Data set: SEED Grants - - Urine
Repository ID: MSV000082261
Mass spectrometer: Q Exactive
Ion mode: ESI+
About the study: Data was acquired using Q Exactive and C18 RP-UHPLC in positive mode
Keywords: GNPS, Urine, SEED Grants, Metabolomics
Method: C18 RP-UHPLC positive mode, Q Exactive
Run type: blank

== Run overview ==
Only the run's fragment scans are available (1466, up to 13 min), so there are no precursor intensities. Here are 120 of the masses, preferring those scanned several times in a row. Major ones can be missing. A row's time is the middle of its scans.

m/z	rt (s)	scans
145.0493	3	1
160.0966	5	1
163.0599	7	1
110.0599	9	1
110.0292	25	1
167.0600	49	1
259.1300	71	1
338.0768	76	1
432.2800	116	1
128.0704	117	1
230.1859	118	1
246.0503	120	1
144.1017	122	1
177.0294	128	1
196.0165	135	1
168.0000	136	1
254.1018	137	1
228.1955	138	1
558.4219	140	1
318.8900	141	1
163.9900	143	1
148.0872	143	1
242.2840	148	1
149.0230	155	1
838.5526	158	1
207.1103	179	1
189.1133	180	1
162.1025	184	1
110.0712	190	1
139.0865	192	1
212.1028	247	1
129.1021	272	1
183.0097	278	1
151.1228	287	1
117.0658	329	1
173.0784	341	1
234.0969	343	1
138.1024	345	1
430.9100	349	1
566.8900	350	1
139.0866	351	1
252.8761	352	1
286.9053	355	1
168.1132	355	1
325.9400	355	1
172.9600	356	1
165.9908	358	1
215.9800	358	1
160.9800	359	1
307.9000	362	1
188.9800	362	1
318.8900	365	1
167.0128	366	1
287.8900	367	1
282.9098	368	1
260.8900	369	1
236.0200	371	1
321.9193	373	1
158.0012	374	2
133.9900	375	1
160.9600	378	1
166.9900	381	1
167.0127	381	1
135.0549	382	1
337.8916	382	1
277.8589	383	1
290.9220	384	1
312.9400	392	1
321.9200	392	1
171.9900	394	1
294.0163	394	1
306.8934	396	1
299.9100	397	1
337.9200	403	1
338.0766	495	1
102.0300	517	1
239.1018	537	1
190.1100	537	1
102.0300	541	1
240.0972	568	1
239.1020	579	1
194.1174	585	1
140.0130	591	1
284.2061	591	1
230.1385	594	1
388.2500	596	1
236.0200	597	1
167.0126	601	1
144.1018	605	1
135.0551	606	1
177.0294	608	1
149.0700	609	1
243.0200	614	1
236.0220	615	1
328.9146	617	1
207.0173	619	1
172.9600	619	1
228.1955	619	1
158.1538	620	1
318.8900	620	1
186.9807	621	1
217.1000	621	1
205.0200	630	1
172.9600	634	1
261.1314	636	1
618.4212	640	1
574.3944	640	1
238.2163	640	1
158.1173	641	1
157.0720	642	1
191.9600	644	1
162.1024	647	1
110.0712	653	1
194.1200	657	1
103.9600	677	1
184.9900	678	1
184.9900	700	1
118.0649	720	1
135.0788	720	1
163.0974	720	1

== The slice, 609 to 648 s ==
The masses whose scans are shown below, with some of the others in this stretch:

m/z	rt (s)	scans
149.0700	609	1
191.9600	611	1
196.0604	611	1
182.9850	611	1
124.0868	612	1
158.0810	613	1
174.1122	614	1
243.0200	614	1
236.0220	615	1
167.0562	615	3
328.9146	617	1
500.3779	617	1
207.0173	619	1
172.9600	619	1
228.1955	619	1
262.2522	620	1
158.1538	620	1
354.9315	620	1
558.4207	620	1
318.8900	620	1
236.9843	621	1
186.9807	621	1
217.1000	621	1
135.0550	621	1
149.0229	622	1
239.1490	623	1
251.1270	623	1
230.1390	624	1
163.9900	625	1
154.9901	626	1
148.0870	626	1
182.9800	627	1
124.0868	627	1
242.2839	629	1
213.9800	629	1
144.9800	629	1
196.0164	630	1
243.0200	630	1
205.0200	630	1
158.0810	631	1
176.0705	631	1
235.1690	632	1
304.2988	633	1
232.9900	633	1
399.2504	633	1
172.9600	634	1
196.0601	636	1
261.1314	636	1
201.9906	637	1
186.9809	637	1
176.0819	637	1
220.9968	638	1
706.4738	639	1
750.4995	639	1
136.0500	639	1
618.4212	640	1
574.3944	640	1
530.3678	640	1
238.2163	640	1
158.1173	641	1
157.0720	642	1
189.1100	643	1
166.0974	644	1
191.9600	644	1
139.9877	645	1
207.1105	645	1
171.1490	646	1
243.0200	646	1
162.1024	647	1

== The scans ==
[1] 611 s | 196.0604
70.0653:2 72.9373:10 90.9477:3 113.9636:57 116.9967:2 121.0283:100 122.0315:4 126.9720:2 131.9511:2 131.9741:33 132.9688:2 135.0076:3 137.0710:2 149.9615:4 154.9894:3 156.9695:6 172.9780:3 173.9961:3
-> Composition C9H10NO4+; not identified further.
Peaks:
  121.0283 C7H5O2+ (C2H5NO2 lost)

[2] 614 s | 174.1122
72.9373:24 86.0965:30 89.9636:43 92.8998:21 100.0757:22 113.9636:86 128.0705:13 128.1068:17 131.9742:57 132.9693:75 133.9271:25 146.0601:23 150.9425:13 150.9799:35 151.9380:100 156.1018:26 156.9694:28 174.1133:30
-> Likely formula C8H15NO3 ([M+H]+, ion C8H16NO3+). Some main peaks are unassigned, so the spectrum may be mixed.

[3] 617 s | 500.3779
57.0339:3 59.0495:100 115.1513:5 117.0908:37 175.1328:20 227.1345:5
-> PPG (8), CC(O)COC(C)COC(C)COC(C)COC(C)COC(C)COC(C)COC(C)CO or a close isomer (C24H50O9, [M+NH4]+). Class: Organooxygen compounds.
Peaks:
  59.0495 C3H7O+
  117.0908 C6H13O2+
  175.1328 C9H19O3+
Chance of each structure for C24H50O9 [M+NH4]+:
  36% PPG (8), CC(O)COC(C)COC(C)COC(C)COC(C)COC(C)COC(C)COC(C)CO
  6% CC(O)COC(C)COC(C)COC(C)COCC(C)OCC(C)OCC(C)OCC(C)O
  58% none of these

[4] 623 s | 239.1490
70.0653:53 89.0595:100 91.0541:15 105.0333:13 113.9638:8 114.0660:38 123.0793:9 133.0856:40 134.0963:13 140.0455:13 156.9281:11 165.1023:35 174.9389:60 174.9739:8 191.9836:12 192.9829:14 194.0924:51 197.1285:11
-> Losses from the precursor: C2H7N to 194.0924. Low-mass fragments fit 165.1023 C9H13N2O+, 140.0455 C5H6N3O2+, 134.0963 C9H12N+, 114.0660 C4H8N3O+, 89.0595 C4H9O2+, 70.0653 C4H8N+. Often a marker: 89.0595 (polyethylene glycol unit), 70.0653 (proline immonium); isomers are possible.

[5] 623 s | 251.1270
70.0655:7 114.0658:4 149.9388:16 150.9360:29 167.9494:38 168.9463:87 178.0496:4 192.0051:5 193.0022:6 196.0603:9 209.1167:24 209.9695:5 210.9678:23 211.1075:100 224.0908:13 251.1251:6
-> Tentative composition C14H19O4+. The call may need more than this one scan. Some main peaks are unassigned, so the spectrum may be mixed.

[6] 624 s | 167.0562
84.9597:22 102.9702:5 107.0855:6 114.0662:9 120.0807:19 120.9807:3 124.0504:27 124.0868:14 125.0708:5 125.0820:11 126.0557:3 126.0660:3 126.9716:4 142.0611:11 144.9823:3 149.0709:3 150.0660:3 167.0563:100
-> Likely formula C6H6N4O2 ([M+H]+, ion C6H7N4O2+).

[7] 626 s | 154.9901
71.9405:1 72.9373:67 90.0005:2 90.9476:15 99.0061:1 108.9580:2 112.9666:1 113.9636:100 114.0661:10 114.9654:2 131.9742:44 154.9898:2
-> Reads as inorganic or metal-containing ion.

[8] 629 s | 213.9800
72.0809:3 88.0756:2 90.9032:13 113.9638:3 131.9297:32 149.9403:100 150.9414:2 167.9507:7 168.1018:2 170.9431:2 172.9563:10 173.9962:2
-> Reads as inorganic or metal-containing ion.

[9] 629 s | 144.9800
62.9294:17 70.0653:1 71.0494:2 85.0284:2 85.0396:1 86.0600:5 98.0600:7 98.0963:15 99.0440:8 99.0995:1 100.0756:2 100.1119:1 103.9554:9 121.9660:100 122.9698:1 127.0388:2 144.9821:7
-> Not annotated.

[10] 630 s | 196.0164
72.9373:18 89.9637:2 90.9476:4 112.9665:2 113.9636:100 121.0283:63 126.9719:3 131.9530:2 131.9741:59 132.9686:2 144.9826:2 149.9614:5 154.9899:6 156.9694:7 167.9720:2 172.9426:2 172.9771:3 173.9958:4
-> Reads as inorganic or metal-containing ion.

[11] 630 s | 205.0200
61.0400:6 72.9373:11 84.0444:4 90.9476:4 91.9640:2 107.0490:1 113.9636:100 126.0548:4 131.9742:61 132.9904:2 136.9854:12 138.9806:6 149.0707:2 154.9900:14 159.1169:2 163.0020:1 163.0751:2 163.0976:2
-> Reads as inorganic or metal-containing ion.

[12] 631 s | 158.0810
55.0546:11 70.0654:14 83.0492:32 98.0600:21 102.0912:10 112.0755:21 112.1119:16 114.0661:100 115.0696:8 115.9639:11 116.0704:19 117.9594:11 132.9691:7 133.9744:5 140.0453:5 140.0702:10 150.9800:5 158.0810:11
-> Likely formula C7H11NO3 ([M+H]+, ion C7H12NO3+).

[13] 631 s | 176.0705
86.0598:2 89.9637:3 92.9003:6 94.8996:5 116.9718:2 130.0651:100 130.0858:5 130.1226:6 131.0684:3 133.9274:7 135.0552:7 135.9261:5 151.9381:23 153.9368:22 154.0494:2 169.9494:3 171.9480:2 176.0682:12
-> Tentatively Indole-3-acetic acid, O=C(O)Cc1c[nH]c2ccccc12 or a related isomer (C10H9NO2, [M+H]+).
Peaks:
  130.0651 C9H8N+ (CH2O2 lost)
Chance of each structure for C10H9NO2 [M+H]+:
  32% Indole-3-acetic acid, O=C(O)Cc1c[nH]c2ccccc12
  68% none of these

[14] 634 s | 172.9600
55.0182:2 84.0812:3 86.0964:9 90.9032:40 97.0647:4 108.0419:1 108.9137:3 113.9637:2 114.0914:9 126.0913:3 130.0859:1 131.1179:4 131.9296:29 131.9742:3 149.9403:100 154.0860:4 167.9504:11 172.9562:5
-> Reads as inorganic or metal-containing ion.

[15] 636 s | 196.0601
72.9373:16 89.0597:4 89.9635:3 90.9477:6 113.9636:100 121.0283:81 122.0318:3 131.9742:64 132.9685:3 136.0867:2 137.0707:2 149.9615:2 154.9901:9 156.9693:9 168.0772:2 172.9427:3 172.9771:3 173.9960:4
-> Composition C9H10NO4+; not identified further. Some main peaks are unassigned, so the spectrum may be mixed.

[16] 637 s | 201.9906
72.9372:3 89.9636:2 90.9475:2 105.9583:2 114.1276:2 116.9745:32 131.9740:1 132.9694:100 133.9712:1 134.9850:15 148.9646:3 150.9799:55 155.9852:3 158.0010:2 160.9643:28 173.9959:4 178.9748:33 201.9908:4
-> Reads as inorganic or metal-containing ion.

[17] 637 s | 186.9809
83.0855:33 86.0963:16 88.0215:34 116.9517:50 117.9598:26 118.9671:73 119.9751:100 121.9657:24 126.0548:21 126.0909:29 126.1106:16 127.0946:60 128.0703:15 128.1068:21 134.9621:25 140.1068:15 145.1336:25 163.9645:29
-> Reads as inorganic or metal-containing ion. This scan alone may not settle the call.

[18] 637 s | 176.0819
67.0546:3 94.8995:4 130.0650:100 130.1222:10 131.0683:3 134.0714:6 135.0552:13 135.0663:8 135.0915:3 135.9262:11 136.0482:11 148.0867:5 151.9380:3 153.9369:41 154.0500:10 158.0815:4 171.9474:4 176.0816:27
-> Tentative composition C9H10N3O+. The call may need more than this one scan.

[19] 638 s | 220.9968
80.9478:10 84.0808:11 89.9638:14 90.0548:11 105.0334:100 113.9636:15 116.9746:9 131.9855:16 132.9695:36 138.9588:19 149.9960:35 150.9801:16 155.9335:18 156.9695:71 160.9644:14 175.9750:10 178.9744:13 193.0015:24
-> Losses from the precursor: CO to 193.0015, CH3NO to 175.9750.

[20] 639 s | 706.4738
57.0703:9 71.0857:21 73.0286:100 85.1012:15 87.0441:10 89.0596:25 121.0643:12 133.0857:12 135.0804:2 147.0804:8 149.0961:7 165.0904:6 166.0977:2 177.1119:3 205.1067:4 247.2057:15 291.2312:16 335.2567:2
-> Likely formula C36H64O12 ([M+NH4]+, ion C36H68NO12+).
Peaks:
  57.0703 C4H9+
  71.0857 C5H11+
  73.0286 C3H5O2+
  85.1012 C6H13+
  87.0441 C4H7O2+
  89.0596 C4H9O2+
  121.0643 C8H9O+
  133.0857 C6H13O3+
  147.0804 C10H11O+
  149.0961 C10H13O+
  165.0904 C10H13O2+
  205.1067 C9H17O5+
  247.2057 C17H27O+
  291.2312 C19H31O2+
Chance of each structure for C36H64O12 [M+NH4]+:
  15% CCCCCCCCCc1ccc(OCCOCCOCCOCCOCCOCCOCCOCCOCCOCCOC=O)cc1 (in silico)
  8% CCCCCCCCCc1ccc(OCCOCCOCCOCCOCCOCCOCCOCCOCCOCC(=O)OC)cc1
  7% CCCCCCCCCc1ccc(OCCOCCOCCOCCOCCOCCOCCOCCOCCOCCC(=O)O)cc1
  70% none of these

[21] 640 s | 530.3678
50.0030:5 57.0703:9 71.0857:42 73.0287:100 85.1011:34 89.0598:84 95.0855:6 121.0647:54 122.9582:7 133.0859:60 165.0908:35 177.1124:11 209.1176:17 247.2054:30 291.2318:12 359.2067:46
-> Tentatively CCCCCCCCc1ccc(OCCOCCOCCOCCOCCOCCOCC=O)cc1 or a related isomer (C28H48O8, [M+NH4]+).
Peaks:
  57.0703 C4H9+
  71.0857 C5H11+
  73.0287 C3H5O2+
  85.1011 C6H13+
  95.0855 C7H11+
  121.0647 C8H9O+
  165.0908 C10H13O2+
  209.1176 C12H17O3+
  247.2054 C17H27O+
  291.2318 C19H31O2+
  359.2067 C18H31O7+

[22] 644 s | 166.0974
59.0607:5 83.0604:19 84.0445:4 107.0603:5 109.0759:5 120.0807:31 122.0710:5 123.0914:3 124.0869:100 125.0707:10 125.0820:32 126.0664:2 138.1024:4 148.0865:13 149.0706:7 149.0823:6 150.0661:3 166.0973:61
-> Likely formula C8H11N3O ([M+H]+, ion C8H12N3O+).
Peaks:
  59.0607 C2H7N2+
  83.0604 C4H7N2+ (C4H5NO lost)
  107.0603 C6H7N2+ (C2H5NO lost)
  109.0759 C6H9N2+ (C2H3NO lost)
  122.0710 C6H8N3+ (C2H4O lost)
  124.0869 C6H10N3+ (C2H2O lost)
  125.0707 C6H9N2O+ (C2H3N lost)
  138.1024 C7H12N3+ (CO lost)
  148.0865 C8H10N3+ (H2O lost)
  149.0706 C8H9N2O+ (NH3 lost)
  166.0973 C8H12N3O+ (precursor)
Chance of each structure for C8H11N3O [M+H]+:
  9% N-(2,5-dimethylpyrimidin-4-yl)acetamide, CC(=O)Nc1nc(C)ncc1C (in silico)
  4% CC(=O)Nc1cnc(C)nc1C (in silico)
  4% CC(=O)Nc1nc(C)cnc1C (in silico)
  83% none of these

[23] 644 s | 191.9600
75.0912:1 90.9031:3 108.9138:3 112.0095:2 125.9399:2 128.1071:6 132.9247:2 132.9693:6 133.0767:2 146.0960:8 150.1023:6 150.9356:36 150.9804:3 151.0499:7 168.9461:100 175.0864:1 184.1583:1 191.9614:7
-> No confident match or formula.

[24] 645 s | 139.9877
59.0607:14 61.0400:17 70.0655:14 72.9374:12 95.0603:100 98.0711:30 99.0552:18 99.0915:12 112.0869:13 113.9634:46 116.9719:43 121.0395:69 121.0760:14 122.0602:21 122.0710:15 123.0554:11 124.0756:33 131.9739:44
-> Not annotated.

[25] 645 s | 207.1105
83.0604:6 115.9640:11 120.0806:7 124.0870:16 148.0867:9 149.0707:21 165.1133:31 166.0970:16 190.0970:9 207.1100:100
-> [M+Na]+ of C9H16N2O2; best candidate, uncertain: N-[3-(2-oxopyrrolidin-1-yl)propyl]acetamide, CC(=O)NCCCN1CCCC1=O. Another ion of the same compound would help confirm this.
Peaks:
  83.0604 C4H7N2+
  120.0806 C8H10N+
  207.1100 C9H16N2NaO2+ (precursor)

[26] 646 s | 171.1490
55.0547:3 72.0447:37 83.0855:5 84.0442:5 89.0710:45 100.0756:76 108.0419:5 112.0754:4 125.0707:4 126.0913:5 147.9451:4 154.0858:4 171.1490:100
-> Tentatively 3-Cyclohexyl-1,1-dimethylurea, CN(C)C(=O)NC1CCCCC1 or a related isomer (C9H18N2O, [M+H]+).
Peaks:
  55.0547 C4H7+
  72.0447 C3H6NO+ (C6H13N lost)
  83.0855 C6H11+ (C3H8N2O lost)
  84.0442 C4H6NO+ (C5H13N lost)
  89.0710 C3H9N2O+ (C6H10 lost)
  100.0756 C5H10NO+ (C4H9N lost)
  112.0754 C6H10NO+ (C3H9N lost)
  126.0913 C7H12NO+ (C2H7N lost)
  171.1490 C9H19N2O+ (precursor)
Chance of each structure for C9H18N2O [M+H]+:
  22% 3-Cyclohexyl-1,1-dimethylurea, CN(C)C(=O)NC1CCCCC1
  78% none of these

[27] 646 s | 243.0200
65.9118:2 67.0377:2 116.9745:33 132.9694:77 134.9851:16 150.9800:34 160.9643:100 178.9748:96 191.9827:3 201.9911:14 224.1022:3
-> Reads as inorganic or metal-containing ion.

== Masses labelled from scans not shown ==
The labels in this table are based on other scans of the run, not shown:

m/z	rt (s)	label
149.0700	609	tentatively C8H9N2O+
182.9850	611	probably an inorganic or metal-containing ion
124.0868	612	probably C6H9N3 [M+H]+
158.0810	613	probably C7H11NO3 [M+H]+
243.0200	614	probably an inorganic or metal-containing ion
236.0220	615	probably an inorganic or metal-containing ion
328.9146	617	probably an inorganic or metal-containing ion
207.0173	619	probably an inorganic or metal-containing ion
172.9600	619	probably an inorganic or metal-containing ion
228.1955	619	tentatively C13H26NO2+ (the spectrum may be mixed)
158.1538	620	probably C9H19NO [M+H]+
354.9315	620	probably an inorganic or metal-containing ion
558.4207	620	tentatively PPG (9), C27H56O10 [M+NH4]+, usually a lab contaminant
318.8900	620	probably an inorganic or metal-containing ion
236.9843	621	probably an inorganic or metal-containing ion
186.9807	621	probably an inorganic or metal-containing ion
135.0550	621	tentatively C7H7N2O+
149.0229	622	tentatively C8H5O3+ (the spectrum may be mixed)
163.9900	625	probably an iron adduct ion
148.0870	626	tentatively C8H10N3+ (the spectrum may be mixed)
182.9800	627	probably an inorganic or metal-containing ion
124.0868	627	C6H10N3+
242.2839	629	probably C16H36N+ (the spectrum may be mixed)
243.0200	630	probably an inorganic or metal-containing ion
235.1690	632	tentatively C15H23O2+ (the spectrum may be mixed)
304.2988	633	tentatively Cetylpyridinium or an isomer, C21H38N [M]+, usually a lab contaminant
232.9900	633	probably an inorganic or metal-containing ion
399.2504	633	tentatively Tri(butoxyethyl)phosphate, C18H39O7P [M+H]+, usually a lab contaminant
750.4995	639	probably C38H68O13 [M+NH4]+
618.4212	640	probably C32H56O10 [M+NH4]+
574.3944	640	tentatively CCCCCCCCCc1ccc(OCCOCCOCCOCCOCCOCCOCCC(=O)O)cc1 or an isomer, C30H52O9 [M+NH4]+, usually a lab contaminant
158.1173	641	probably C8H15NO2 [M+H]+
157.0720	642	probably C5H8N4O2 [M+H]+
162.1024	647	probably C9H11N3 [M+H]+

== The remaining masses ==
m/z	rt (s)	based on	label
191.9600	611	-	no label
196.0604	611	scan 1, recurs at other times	C9H10NO4+ (perhaps background, or a peak's tail)
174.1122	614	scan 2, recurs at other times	probably C8H15NO3 [M+H]+ (the spectrum may be mixed) (perhaps background, or a peak's tail)
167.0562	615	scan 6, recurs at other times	probably C6H6N4O2 [M+H]+ (perhaps background, or a peak's tail)
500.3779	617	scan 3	PPG (8) or an isomer, C24H50O9 [M+NH4]+, usually a lab contaminant
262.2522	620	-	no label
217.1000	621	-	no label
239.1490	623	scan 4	no label
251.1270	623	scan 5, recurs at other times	tentatively C14H19O4+ (the spectrum may be mixed) (perhaps background, or a peak's tail)
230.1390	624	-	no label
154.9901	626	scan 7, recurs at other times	probably an inorganic or metal-containing ion (perhaps background, or a peak's tail)
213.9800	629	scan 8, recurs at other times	probably an inorganic or metal-containing ion (perhaps background, or a peak's tail)
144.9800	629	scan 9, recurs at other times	no label (perhaps background, or a peak's tail)
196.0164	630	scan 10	probably an inorganic or metal-containing ion
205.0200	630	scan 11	probably an inorganic or metal-containing ion
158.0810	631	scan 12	probably C7H11NO3 [M+H]+
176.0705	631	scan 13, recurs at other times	tentatively Indole-3-acetic acid or an isomer, C10H9NO2 [M+H]+ (perhaps background, or a peak's tail)
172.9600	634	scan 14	probably an inorganic or metal-containing ion
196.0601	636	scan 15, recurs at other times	probably C9H10NO4+ (the spectrum may be mixed) (perhaps background, or a peak's tail)
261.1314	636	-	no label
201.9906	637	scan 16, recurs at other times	probably an inorganic or metal-containing ion (perhaps background, or a peak's tail)
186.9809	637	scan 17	probably an inorganic or metal-containing ion
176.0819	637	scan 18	tentatively C9H10N3O+
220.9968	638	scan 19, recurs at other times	no label (perhaps background, or a peak's tail)
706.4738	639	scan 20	probably C36H64O12 [M+NH4]+
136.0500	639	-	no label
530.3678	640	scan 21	tentatively CCCCCCCCc1ccc(OCCOCCOCCOCCOCCOCCOCC=O)cc1 or an isomer, C28H48O8 [M+NH4]+, usually a lab contaminant
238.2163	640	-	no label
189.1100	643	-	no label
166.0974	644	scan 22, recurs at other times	probably C8H11N3O [M+H]+ (perhaps background, or a peak's tail)
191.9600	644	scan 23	no label
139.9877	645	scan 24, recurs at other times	no label (perhaps background, or a peak's tail)
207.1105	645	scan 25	tentatively N-[3-(2-oxopyrrolidin-1-yl)propyl]acetamide, C9H16N2O2 [M+Na]+
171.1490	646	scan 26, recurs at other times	tentatively 3-Cyclohexyl-1,1-dimethylurea or an isomer, C9H18N2O [M+H]+ (perhaps background, or a peak's tail)
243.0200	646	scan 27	probably an inorganic or metal-containing ion